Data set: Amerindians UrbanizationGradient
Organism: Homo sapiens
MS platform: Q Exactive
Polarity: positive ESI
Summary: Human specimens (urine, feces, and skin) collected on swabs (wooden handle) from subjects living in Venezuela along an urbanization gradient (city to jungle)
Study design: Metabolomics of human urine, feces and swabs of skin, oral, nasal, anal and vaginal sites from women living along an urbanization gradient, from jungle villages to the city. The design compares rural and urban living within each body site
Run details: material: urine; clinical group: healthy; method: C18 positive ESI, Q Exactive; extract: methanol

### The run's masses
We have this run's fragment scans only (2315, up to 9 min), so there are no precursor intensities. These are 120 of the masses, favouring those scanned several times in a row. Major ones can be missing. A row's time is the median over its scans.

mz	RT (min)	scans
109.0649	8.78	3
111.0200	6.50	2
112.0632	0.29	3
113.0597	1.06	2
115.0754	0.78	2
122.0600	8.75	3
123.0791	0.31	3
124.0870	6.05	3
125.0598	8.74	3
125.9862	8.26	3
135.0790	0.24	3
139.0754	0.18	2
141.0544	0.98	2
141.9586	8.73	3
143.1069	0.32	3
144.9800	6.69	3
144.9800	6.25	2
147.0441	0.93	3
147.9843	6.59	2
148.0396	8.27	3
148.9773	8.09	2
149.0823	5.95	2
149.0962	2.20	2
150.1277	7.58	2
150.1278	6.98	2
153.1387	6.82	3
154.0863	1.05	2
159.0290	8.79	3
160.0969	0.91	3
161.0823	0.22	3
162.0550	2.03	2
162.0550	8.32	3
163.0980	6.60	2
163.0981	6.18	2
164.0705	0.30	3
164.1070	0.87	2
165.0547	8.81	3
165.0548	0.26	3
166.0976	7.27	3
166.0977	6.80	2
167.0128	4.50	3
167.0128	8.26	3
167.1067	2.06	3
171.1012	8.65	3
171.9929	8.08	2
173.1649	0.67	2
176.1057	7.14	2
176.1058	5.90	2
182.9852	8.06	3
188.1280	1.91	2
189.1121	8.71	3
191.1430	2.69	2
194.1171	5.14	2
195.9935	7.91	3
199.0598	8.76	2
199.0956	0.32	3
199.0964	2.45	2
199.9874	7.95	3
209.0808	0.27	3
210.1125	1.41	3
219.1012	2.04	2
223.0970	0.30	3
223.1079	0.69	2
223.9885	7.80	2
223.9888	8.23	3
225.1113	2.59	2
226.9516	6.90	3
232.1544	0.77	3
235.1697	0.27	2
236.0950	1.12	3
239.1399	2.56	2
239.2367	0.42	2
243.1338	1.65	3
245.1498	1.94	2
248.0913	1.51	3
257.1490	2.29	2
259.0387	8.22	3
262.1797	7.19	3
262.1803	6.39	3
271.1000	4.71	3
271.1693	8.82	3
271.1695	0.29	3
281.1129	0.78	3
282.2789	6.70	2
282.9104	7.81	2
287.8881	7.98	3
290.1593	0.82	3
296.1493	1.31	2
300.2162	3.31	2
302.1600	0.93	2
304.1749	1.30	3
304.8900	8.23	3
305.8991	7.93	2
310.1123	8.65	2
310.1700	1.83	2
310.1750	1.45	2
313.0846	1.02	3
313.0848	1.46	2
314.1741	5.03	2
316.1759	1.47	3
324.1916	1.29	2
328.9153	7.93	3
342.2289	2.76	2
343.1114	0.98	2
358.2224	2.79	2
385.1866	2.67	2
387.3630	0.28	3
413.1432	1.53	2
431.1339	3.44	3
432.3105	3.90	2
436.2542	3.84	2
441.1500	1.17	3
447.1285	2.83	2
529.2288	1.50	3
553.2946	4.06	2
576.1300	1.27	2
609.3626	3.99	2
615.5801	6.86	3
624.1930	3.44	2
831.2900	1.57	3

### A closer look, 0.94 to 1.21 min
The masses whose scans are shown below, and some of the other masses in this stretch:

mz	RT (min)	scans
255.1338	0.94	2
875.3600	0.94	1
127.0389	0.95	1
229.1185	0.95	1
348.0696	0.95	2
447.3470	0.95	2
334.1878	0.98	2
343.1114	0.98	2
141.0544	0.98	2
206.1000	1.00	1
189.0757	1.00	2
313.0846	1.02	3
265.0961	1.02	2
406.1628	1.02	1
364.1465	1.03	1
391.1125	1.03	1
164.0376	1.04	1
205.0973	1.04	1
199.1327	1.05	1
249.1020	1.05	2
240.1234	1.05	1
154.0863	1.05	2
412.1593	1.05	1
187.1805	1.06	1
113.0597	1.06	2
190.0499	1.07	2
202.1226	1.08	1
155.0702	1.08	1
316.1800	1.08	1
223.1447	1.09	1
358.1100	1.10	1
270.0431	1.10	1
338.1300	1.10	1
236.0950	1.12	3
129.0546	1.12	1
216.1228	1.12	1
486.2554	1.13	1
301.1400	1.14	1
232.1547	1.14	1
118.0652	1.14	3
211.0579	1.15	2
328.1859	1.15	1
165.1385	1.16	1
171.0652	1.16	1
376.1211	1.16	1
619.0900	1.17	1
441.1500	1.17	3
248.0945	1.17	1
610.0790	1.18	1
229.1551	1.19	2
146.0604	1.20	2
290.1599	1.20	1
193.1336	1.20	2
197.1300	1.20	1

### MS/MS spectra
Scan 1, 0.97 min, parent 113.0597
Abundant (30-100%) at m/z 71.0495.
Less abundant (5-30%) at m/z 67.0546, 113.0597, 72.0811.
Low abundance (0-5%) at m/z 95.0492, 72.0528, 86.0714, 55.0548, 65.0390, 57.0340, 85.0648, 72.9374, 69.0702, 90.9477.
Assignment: The ion is C6H9O2+. (p = 1.00).
Fragment ions: 113.0597: C6H9O2+ (precursor) | 95.0492: C6H7O+ (loss of H2O) | 71.0495: C4H7O+ (loss of C2H2O) | 67.0546: C5H7+ (loss of CH2O2)

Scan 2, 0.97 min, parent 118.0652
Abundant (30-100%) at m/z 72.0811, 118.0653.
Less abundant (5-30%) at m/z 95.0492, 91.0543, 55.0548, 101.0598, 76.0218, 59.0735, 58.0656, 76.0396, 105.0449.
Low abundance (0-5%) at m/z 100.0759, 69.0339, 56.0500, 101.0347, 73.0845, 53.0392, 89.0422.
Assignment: Best ion formula, uncertain: C8H8N+.

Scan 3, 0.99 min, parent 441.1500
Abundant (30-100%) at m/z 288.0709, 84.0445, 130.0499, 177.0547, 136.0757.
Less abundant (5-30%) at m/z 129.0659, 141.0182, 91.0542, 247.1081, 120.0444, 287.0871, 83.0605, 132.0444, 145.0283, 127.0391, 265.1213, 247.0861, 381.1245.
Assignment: Ion C19H25N2O10+, likely [M+H]+ of C19H24N2O10; structure open. (p = 0.95). Class: Carboxylic acids and derivatives.
Ranked candidates for C19H24N2O10 [M+H]+: NC(=O)CCC(NC(=O)Cc1ccccc1)C(=O)OC1OC(C(=O)O)C(O)C(O)C1O (in silico) 0.13 | something else 0.87
Fragment ions: 288.0709: C11H14NO8+ (loss of C8H11NO2) | 287.0871: C11H15N2O7+ (loss of C8H10O3) | 265.1213: C18H17O2+ | 247.1081: C13H15N2O3+ (loss of C6H10O7) | 247.0861: C16H11N2O+ | 177.0547: C10H9O3+ | 145.0283: C9H5O2+ | 141.0182: C6H5O4+ | 136.0757: C8H10NO+ | 132.0444: C8H6NO+ | 130.0499: C5H8NO3+ | 129.0659: C5H9N2O2+ | 127.0391: C6H7O3+ | 120.0444: C7H6NO+ | 91.0542: C7H7+ | 84.0445: C4H6NO+ | 83.0605: C4H7N2+

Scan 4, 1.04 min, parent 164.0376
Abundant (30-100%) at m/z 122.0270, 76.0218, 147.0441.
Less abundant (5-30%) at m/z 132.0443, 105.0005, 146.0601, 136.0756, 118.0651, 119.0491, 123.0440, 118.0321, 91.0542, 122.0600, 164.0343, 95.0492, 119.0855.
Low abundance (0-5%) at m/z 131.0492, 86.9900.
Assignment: Tentatively N-acetyl-l-cysteine, CC(=O)NC(CS)C(=O)O or a related isomer (C5H9NO3S, [M+H]+). (p = 0.69). Class: Carboxylic acids and derivatives.
Ranked candidates for C5H9NO3S [M+H]+: N-acetyl-l-cysteine, CC(=O)NC(CS)C(=O)O 0.41 | something else 0.59
Fragment ions: 122.0270: C3H8NO2S+ (loss of C2H2O) | 118.0321: C4H8NOS+ (loss of CH2O2) | 105.0005: C3H5O2S+ (loss of C2H5NO) | 86.9900: C3H3OS+ (loss of C2H7NO2) | 76.0218: C2H6NS+ (loss of C3H4O3)

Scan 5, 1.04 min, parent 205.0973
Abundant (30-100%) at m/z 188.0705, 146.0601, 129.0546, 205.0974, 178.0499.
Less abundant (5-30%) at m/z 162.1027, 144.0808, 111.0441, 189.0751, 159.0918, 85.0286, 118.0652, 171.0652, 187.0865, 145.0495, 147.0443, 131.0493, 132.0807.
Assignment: The ion is C11H13N2O2+. (p = 1.00). Class: Indoles and derivatives.
Fragment ions: 205.0974: C11H13N2O2+ (precursor) | 188.0705: C11H10NO2+ (loss of NH3) | 187.0865: C11H11N2O+ (loss of H2O) | 159.0918: C10H11N2+ (loss of CH2O2) | 147.0443: C9H7O2+ (loss of C2H6N2) | 146.0601: C9H8NO+ (loss of C2H5NO) | 144.0808: C10H10N+ (loss of CH3NO2) | 132.0807: C9H10N+ (loss of C2H3NO2) | 131.0493: C9H7O+ (loss of C2H6N2O) | 118.0652: C8H8N+ (loss of C3H5NO2) | 111.0441: C6H7O2+ (loss of C5H6N2) | 85.0286: C4H5O2+ (loss of C7H8N2)

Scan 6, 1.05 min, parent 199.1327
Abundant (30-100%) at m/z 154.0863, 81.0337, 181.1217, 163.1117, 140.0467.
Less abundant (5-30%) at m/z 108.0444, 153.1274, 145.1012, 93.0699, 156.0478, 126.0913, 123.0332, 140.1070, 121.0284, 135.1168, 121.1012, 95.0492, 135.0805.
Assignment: The ion is C11H19O3+.

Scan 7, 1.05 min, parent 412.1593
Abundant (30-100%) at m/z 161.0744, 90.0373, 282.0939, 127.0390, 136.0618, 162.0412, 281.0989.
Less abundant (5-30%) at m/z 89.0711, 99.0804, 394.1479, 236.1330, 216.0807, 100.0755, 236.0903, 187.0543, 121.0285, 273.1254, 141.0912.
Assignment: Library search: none. No confident formula. Precursor loses H2O to 394.1479. By mass alone: 162.0412 C6H4N5O+, 141.0912 C8H13O2+, 136.0618 C5H6N5+, 127.0390 C6H7O3+, 99.0804 C6H11O+, 89.0711 C3H9N2O+.

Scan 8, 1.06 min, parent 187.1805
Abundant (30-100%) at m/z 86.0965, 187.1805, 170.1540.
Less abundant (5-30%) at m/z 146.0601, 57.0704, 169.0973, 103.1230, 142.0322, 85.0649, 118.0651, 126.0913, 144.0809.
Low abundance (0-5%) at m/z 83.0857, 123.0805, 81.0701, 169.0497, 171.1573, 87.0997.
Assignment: Ion C10H23N2O+, likely [M+H]+ of C10H22N2O; structure open. (p = 0.97). Class: Carboximidic acids and derivatives.
Ranked candidates for C10H22N2O [M+H]+: C5:0 Cadaverine, CCCCC(=O)NCCCCCN (in silico) 0.08 | N-(5-aminopentyl)-3-methylbutanamide, CC(C)CC(=O)NCCCCCN (in silico) 0.04 | something else 0.88
Fragment ions: 187.1805: C10H23N2O+ (precursor) | 170.1540: C10H20NO+ (loss of NH3) | 103.1230: C5H15N2+ (loss of C5H8O) | 86.0965: C5H12N+ (loss of C5H11NO) | 85.0649: C5H9O+ (loss of C5H14N2) | 57.0704: C4H9+ (loss of C6H14N2O)

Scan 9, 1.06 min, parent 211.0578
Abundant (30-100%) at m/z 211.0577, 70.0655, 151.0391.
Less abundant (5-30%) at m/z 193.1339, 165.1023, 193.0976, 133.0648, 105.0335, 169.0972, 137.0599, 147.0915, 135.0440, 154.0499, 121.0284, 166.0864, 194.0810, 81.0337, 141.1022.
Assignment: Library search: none. No confident formula. By mass alone: 154.0499 C7H8NO3+, 81.0337 C5H5O+.

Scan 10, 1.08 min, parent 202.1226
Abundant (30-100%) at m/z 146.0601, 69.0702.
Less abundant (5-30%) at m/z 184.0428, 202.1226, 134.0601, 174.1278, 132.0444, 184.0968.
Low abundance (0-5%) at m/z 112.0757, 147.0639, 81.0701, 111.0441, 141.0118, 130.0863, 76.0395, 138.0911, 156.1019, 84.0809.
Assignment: Ion C13H16NO+, likely [M+H]+ of C13H15NO; structure open. (p = 0.82). Class: Indoles and derivatives.
Fragment ions: 202.1226: C13H16NO+ (precursor) | 174.1278: C12H16N+ (loss of CO) | 146.0601: C9H8NO+ (loss of C4H8) | 134.0601: C8H8NO+ (loss of C5H8) | 132.0444: C8H6NO+ (loss of C5H10) | 112.0757: C6H10NO+ (loss of C7H6) | 81.0701: C6H9+ (loss of C7H7NO) | 69.0702: C5H9+ (loss of C8H7NO)

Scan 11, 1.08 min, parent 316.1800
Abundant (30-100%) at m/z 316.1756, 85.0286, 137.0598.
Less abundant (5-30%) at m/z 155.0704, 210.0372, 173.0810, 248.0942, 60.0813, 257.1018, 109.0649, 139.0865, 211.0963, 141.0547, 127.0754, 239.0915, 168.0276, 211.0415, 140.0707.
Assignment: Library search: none. No confident formula. By mass alone: 140.0707 C7H10NO2+, 127.0754 C7H11O2+, 109.0649 C7H9O+, 85.0286 C4H5O2+, 60.0813 C3H10N+.

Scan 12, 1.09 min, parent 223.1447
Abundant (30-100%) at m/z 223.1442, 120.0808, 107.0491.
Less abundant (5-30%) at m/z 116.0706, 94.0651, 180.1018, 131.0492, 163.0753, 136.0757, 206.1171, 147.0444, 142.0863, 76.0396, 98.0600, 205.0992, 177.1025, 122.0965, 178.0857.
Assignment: The ion is C12H19N2O2+. (p = 0.91).
Fragment ions: 223.1442: C12H19N2O2+ (precursor) | 206.1171: C12H16NO2+ (loss of NH3) | 180.1018: C10H14NO2+ (loss of C2H5N) | 178.0857: C10H12NO2+ (loss of C2H7N) | 177.1025: C10H13N2O+ (loss of C2H6O) | 163.0753: C10H11O2+ (loss of C2H8N2) | 142.0863: C7H12NO2+ (loss of C5H7N) | 136.0757: C8H10NO+ (loss of C4H9NO) | 131.0492: C9H7O+ | 122.0965: C8H12N+ (loss of C4H7NO2) | 120.0808: C8H10N+ (loss of C4H9NO2) | 116.0706: C5H10NO2+ (loss of C7H9N) | 107.0491: C7H7O+ (loss of C5H12N2O) | 98.0600: C5H8NO+ (loss of C7H11NO) | 94.0651: C6H8N+ (loss of C6H11NO2) | 76.0396: C2H6NO2+ (loss of C10H13N)

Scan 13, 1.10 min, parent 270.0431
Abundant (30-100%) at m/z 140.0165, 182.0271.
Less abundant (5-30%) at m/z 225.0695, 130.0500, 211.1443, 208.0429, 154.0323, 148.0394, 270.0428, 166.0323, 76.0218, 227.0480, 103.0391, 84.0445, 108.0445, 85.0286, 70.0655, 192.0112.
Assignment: Ion C11H12NO5S+, likely [M+H]+ of C11H11NO5S; structure open. (p = 0.79).
Ranked candidates for C11H11NO5S [M+H]+: 3-(5-acetamido-2-hydroxyphenyl)sulfanyl-2-oxopropanoic acid, CC(=O)Nc1ccc(O)c(SCC(=O)C(=O)O)c1 0.43 | something else 0.57
Fragment ions: 270.0428: C11H12NO5S+ (precursor) | 208.0429: C10H10NO2S+ (loss of CH2O3) | 192.0112: C9H6NO2S+ (loss of C2H6O3) | 182.0271: C8H8NO2S+ (loss of C3H4O3) | 166.0323: C8H8NOS+ (loss of C3H4O4) | 154.0323: C7H8NOS+ (loss of C4H4O4) | 148.0394: C8H6NO2+ (loss of C3H6O3S) | 140.0165: C6H6NOS+ (loss of C5H6O4) | 130.0500: C5H8NO3+ (loss of C6H4O2S) | 108.0445: C6H6NO+ (loss of C5H6O4S) | 103.0391: C4H7O3+ (loss of C7H5NO2S) | 85.0286: C4H5O2+ (loss of C7H7NO3S) | 84.0445: C4H6NO+ (loss of C7H6O4S) | 76.0218: C2H6NS+ (loss of C9H6O5) | 70.0655: C4H8N+ (loss of C7H4O5S)

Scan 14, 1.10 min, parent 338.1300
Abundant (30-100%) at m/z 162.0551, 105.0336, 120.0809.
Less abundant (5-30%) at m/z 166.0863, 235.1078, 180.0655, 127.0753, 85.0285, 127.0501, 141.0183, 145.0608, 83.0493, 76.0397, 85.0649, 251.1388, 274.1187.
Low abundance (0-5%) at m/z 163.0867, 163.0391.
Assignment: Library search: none. No confident formula. By mass alone: 145.0608 C5H9N2O3+, 127.0753 C7H11O2+, 127.0501 C5H7N2O2+, 120.0809 C8H10N+, 85.0649 C5H9O+, 85.0285 C4H5O2+, 83.0493 C5H7O+, 76.0397 C2H6NO2+.

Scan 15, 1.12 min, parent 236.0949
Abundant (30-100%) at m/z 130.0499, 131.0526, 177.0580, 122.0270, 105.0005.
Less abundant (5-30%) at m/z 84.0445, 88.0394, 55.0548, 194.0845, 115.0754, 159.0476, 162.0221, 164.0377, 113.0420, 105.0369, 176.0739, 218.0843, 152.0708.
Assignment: Ion C9H18NO4S+, likely [M+H]+ of C9H17NO4S; structure open. (p = 1.00). Class: Carboxylic acids and derivatives.
Ranked candidates for C9H17NO4S [M+H]+: 2-acetamido-3-(4-hydroxybutan-2-ylsulfanyl)propanoic acid, CC(=O)NC(CSC(C)CCO)C(=O)O 0.12 | CC(=O)NC(CSCC(C)CO)C(=O)O 0.05 | something else 0.83
Fragment ions: 218.0843: C9H16NO3S+ (loss of H2O) | 194.0845: C7H16NO3S+ (loss of C2H2O) | 177.0580: C7H13O3S+ (loss of C2H5NO) | 176.0739: C7H14NO2S+ (loss of C2H4O2) | 164.0377: C5H10NO3S+ (loss of C4H8O) | 162.0221: C5H8NO3S+ (loss of C4H10O) | 159.0476: C7H11O2S+ (loss of C2H7NO2) | 152.0708: C8H10NO2+ | 131.0526: C6H11OS+ (loss of C3H7NO3) | 130.0499: C5H8NO3+ (loss of C4H10OS) | 122.0270: C3H8NO2S+ (loss of C6H10O2) | 115.0754: C6H11O2+ (loss of C3H7NO2S) | 113.0420: C6H9S+ (loss of C3H9NO4) | 105.0369: C4H9OS+ (loss of C5H9NO3) | 105.0005: C3H5O2S+ (loss of C6H13NO2) | 88.0394: C3H6NO2+ (loss of C6H12O2S) | 84.0445: C4H6NO+ (loss of C5H12O3S) | 55.0548: C4H7+ (loss of C5H11NO4S)

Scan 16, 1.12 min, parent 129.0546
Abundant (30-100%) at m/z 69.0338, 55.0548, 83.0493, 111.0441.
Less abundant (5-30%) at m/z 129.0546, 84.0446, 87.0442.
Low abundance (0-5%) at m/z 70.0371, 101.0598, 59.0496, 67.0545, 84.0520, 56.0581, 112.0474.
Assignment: The ion is C6H9O3+. May be an in-source fragment. (p = 1.00).
Fragment ions: 129.0546: C6H9O3+ (precursor) | 111.0441: C6H7O2+ (loss of H2O) | 87.0442: C4H7O2+ (loss of C2H2O) | 83.0493: C5H7O+ (loss of CH2O2) | 69.0338: C4H5O+ (loss of C2H4O2) | 55.0548: C4H7+ (loss of C2H2O3)

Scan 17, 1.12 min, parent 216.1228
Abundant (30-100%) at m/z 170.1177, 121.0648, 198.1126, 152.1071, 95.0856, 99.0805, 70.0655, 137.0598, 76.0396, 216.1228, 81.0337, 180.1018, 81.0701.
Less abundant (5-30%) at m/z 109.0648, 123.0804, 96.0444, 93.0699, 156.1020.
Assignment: Ion C10H18NO4+, likely [M+H]+ of C10H17NO4; structure open. (p = 0.93). Class: Carboxylic acids and derivatives.
Fragment ions: 216.1228: C10H18NO4+ (precursor) | 198.1126: C10H16NO3+ (loss of H2O) | 180.1018: C10H14NO2+ (loss of 2 H2O) | 170.1177: C9H16NO2+ (loss of CH2O2) | 156.1020: C8H14NO2+ (loss of C2H4O2) | 152.1071: C9H14NO+ (loss of CH2O2 + H2O) | 137.0598: C8H9O2+ | 123.0804: C8H11O+ (loss of C2H7NO3) | 121.0648: C8H9O+ | 109.0648: C7H9O+ (loss of C3H9NO3) | 99.0805: C6H11O+ (loss of C4H7NO3) | 96.0444: C5H6NO+ (loss of C5H12O3) | 95.0856: C7H11+ (loss of C3H7NO4) | 93.0699: C7H9+ (loss of C3H9NO4) | 81.0701: C6H9+ (loss of C4H9NO4) | 81.0337: C5H5O+ (loss of C5H13NO3) | 76.0396: C2H6NO2+ (loss of C8H12O2) | 70.0655: C4H8N+ (loss of C6H10O4)

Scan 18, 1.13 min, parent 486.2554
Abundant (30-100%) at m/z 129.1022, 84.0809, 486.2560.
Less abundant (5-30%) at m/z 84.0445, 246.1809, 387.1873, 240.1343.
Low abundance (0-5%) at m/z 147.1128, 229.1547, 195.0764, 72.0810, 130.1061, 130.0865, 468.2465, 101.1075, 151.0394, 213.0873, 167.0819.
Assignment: The ion is C21H36N5O8+. (p = 0.91).
Fragment ions: 486.2560: C21H36N5O8+ (precursor) | 387.1873: C16H27N4O7+ (loss of C5H9NO) | 246.1809: C11H24N3O3+ | 240.1343: C11H18N3O3+ | 229.1547: C11H21N2O3+ | 147.1128: C6H15N2O2+ | 129.1022: C6H13N2O+ | 84.0809: C5H10N+ | 84.0445: C4H6NO+

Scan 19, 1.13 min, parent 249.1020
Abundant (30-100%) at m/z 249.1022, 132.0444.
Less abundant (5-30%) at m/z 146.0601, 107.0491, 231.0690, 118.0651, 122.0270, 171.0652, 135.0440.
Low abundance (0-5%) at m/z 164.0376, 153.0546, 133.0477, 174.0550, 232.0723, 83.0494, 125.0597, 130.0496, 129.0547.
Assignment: Ion C16H13N2O+, likely [M+H]+ of C16H12N2O; structure open. (p = 0.90). Class: Indoles and derivatives.
Ranked candidates for C16H12N2O [M+H]+: 2-(1H-indol-3-yl)-1,2-dihydroindol-3-one, O=C1c2ccccc2NC1c1c[nH]c2ccccc12 0.33 | 3-(1H-indol-3-yl)-1,3-dihydroindol-2-one, OC1=Nc2ccccc2C1c1c[nH]c2ccccc12 (in silico) 0.04 | 2-(1H-indol-3-ylmethylideneamino)benzaldehyde, O=Cc1ccccc1N=Cc1c[nH]c2ccccc12 0.04 | something else 0.59
Fragment ions: 249.1022: C16H13N2O+ (precursor) | 231.0690: C16H9NO+• | 146.0601: C9H8NO+ (loss of C7H5N) | 132.0444: C8H6NO+ (loss of C8H7N) | 118.0651: C8H8N+ (loss of C8H5NO) | 107.0491: C7H7O+ (loss of C9H6N2)

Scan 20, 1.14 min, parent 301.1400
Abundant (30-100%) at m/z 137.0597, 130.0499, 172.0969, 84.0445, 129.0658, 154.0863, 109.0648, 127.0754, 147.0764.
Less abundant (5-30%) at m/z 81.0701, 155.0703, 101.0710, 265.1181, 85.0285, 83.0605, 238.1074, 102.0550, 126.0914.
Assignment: Ion C13H21N2O6+, likely [M+H]+ of C13H20N2O6; structure open. (p = 0.94). Class: Carboxylic acids and derivatives.
Fragment ions: 265.1181: C13H17N2O4+ (loss of 2 H2O) | 238.1074: C12H16NO4+ (loss of CH5NO2) | 172.0969: C8H14NO3+ (loss of C5H7NO3) | 155.0703: C8H11O3+ (loss of C5H10N2O3) | 154.0863: C8H12NO2+ (loss of C5H9NO4) | 147.0764: C5H11N2O3+ (loss of C8H10O3) | 137.0597: C8H9O2+ (loss of C5H12N2O4) | 130.0499: C5H8NO3+ (loss of C8H13NO3) | 129.0658: C5H9N2O2+ (loss of C8H12O4) | 127.0754: C7H11O2+ (loss of C6H10N2O4) | 126.0914: C7H12NO+ (loss of C6H9NO5) | 109.0648: C7H9O+ (loss of C6H12N2O5) | 102.0550: C4H8NO2+ (loss of C9H13NO4) | 101.0710: C4H9N2O+ | 85.0285: C4H5O2+ | 84.0445: C4H6NO+ | 83.0605: C4H7N2+ | 81.0701: C6H9+

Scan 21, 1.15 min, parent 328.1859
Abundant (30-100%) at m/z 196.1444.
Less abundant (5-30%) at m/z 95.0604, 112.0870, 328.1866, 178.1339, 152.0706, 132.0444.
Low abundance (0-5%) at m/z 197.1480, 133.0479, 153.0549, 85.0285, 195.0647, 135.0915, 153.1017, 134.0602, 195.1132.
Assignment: Ion C15H26N3O5+, likely [M+H]+ of C15H25N3O5; structure open. (p = 0.83).
Fragment ions: 328.1866: C15H26N3O5+ (precursor) | 196.1444: C10H18N3O+ (loss of C5H8O4) | 178.1339: C10H16N3+ (loss of C5H10O5) | 152.0706: C8H10NO2+ (loss of C7H16N2O3) | 132.0444: C8H6NO+ | 112.0870: C5H10N3+ | 95.0604: C5H7N2+

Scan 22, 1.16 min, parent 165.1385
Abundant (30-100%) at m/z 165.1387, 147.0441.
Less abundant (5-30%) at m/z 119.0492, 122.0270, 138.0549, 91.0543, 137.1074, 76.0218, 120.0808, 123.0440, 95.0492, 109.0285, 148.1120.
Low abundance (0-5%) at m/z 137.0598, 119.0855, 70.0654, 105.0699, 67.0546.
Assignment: Best ion formula, uncertain: C10H17N2+.

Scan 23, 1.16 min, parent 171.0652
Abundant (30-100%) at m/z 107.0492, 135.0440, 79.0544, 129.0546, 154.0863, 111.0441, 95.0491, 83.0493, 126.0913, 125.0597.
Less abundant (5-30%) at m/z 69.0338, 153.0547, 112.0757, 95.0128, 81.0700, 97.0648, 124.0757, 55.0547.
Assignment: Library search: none. No confident formula. Precursor loses 2 H2O to 135.0440, C2H2O to 129.0546, C2H4O2 to 111.0441, CH2O2 + H2O to 107.0492. By mass alone: 153.0547 C8H9O3+, 129.0546 C6H9O3+, 125.0597 C7H9O2+, 111.0441 C6H7O2+, 107.0492 C7H7O+, 97.0648 C6H9O+, 95.0491 C6H7O+, 95.0128 C5H3O2+, 83.0493 C5H7O+, 81.0700 C6H9+, 79.0544 C6H7+, 69.0338 C4H5O+, 55.0547 C4H7+.

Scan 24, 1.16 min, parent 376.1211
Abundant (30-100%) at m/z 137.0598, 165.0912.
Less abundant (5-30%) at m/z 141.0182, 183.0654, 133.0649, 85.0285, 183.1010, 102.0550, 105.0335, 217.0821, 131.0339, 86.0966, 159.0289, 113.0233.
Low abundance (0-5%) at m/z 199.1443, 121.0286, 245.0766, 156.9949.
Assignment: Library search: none. Tentative formulas, best first: C19H22NO5S+ 0.49. By mass alone: 113.0233 C5H5O3+, 102.0550 C4H8NO2+, 86.0966 C5H12N+, 85.0285 C4H5O2+.

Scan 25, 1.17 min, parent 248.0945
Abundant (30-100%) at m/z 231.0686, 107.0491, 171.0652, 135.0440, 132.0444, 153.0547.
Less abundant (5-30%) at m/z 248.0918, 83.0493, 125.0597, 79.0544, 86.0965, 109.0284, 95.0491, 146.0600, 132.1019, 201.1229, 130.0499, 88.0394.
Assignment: The ion is C10H18NO4S+. (p = 0.97).
Fragment ions: 231.0686: C10H15O4S+ (loss of NH3) | 171.0652: C8H11O4+ (loss of C2H7NS) | 153.0547: C8H9O3+ | 135.0440: C8H7O2+ | 125.0597: C7H9O2+ (loss of C3H9NO2S) | 109.0284: C6H5O2+ | 107.0491: C7H7O+ | 95.0491: C6H7O+ (loss of C4H11NO3S) | 83.0493: C5H7O+ (loss of C5H11NO3S) | 79.0544: C6H7+ (loss of C4H11NO4S)

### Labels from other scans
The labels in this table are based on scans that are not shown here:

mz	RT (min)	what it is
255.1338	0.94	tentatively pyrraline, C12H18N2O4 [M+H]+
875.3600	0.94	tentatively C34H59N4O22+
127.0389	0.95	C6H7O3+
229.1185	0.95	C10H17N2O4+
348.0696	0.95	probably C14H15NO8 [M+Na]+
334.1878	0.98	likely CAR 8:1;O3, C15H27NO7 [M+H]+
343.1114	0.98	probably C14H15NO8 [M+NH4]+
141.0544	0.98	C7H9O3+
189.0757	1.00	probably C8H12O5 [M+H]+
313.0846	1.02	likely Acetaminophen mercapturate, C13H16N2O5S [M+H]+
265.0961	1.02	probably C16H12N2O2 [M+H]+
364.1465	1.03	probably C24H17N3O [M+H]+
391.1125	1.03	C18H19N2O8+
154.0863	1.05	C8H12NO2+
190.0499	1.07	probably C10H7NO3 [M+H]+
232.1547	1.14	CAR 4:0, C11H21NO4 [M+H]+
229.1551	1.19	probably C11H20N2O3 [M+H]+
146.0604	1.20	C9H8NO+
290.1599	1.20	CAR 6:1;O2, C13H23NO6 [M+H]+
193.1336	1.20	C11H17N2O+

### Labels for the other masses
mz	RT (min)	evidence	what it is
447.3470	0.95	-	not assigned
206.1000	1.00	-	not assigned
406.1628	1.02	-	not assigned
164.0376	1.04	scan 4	tentatively N-acetyl-l-cysteine or an isomer, C5H9NO3S [M+H]+
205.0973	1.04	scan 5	C11H13N2O2+
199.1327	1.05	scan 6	probably C11H19O3+
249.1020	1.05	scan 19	probably C16H12N2O [M+H]+
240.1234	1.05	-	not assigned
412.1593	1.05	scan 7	not assigned
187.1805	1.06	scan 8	probably C10H22N2O [M+H]+
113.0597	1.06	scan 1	C6H9O2+
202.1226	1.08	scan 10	probably C13H15NO [M+H]+
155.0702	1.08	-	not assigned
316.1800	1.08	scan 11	not assigned
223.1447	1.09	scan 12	C12H19N2O2+
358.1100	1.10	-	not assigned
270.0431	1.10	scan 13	probably C11H11NO5S [M+H]+
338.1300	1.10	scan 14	not assigned
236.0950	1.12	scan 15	probably C9H17NO4S [M+H]+
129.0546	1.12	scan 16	C6H9O3+
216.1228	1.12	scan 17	probably C10H17NO4 [M+H]+
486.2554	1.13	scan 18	C21H36N5O8+
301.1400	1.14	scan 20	probably C13H20N2O6 [M+H]+
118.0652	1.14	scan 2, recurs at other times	tentatively C8H8N+ (perhaps background, or a peak's tail)
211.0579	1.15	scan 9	not assigned
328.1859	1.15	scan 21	probably C15H25N3O5 [M+H]+
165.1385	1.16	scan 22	tentatively C10H17N2+
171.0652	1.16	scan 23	not assigned
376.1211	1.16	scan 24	not assigned
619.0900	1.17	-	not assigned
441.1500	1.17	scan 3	probably C19H24N2O10 [M+H]+
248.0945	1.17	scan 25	C10H18NO4S+
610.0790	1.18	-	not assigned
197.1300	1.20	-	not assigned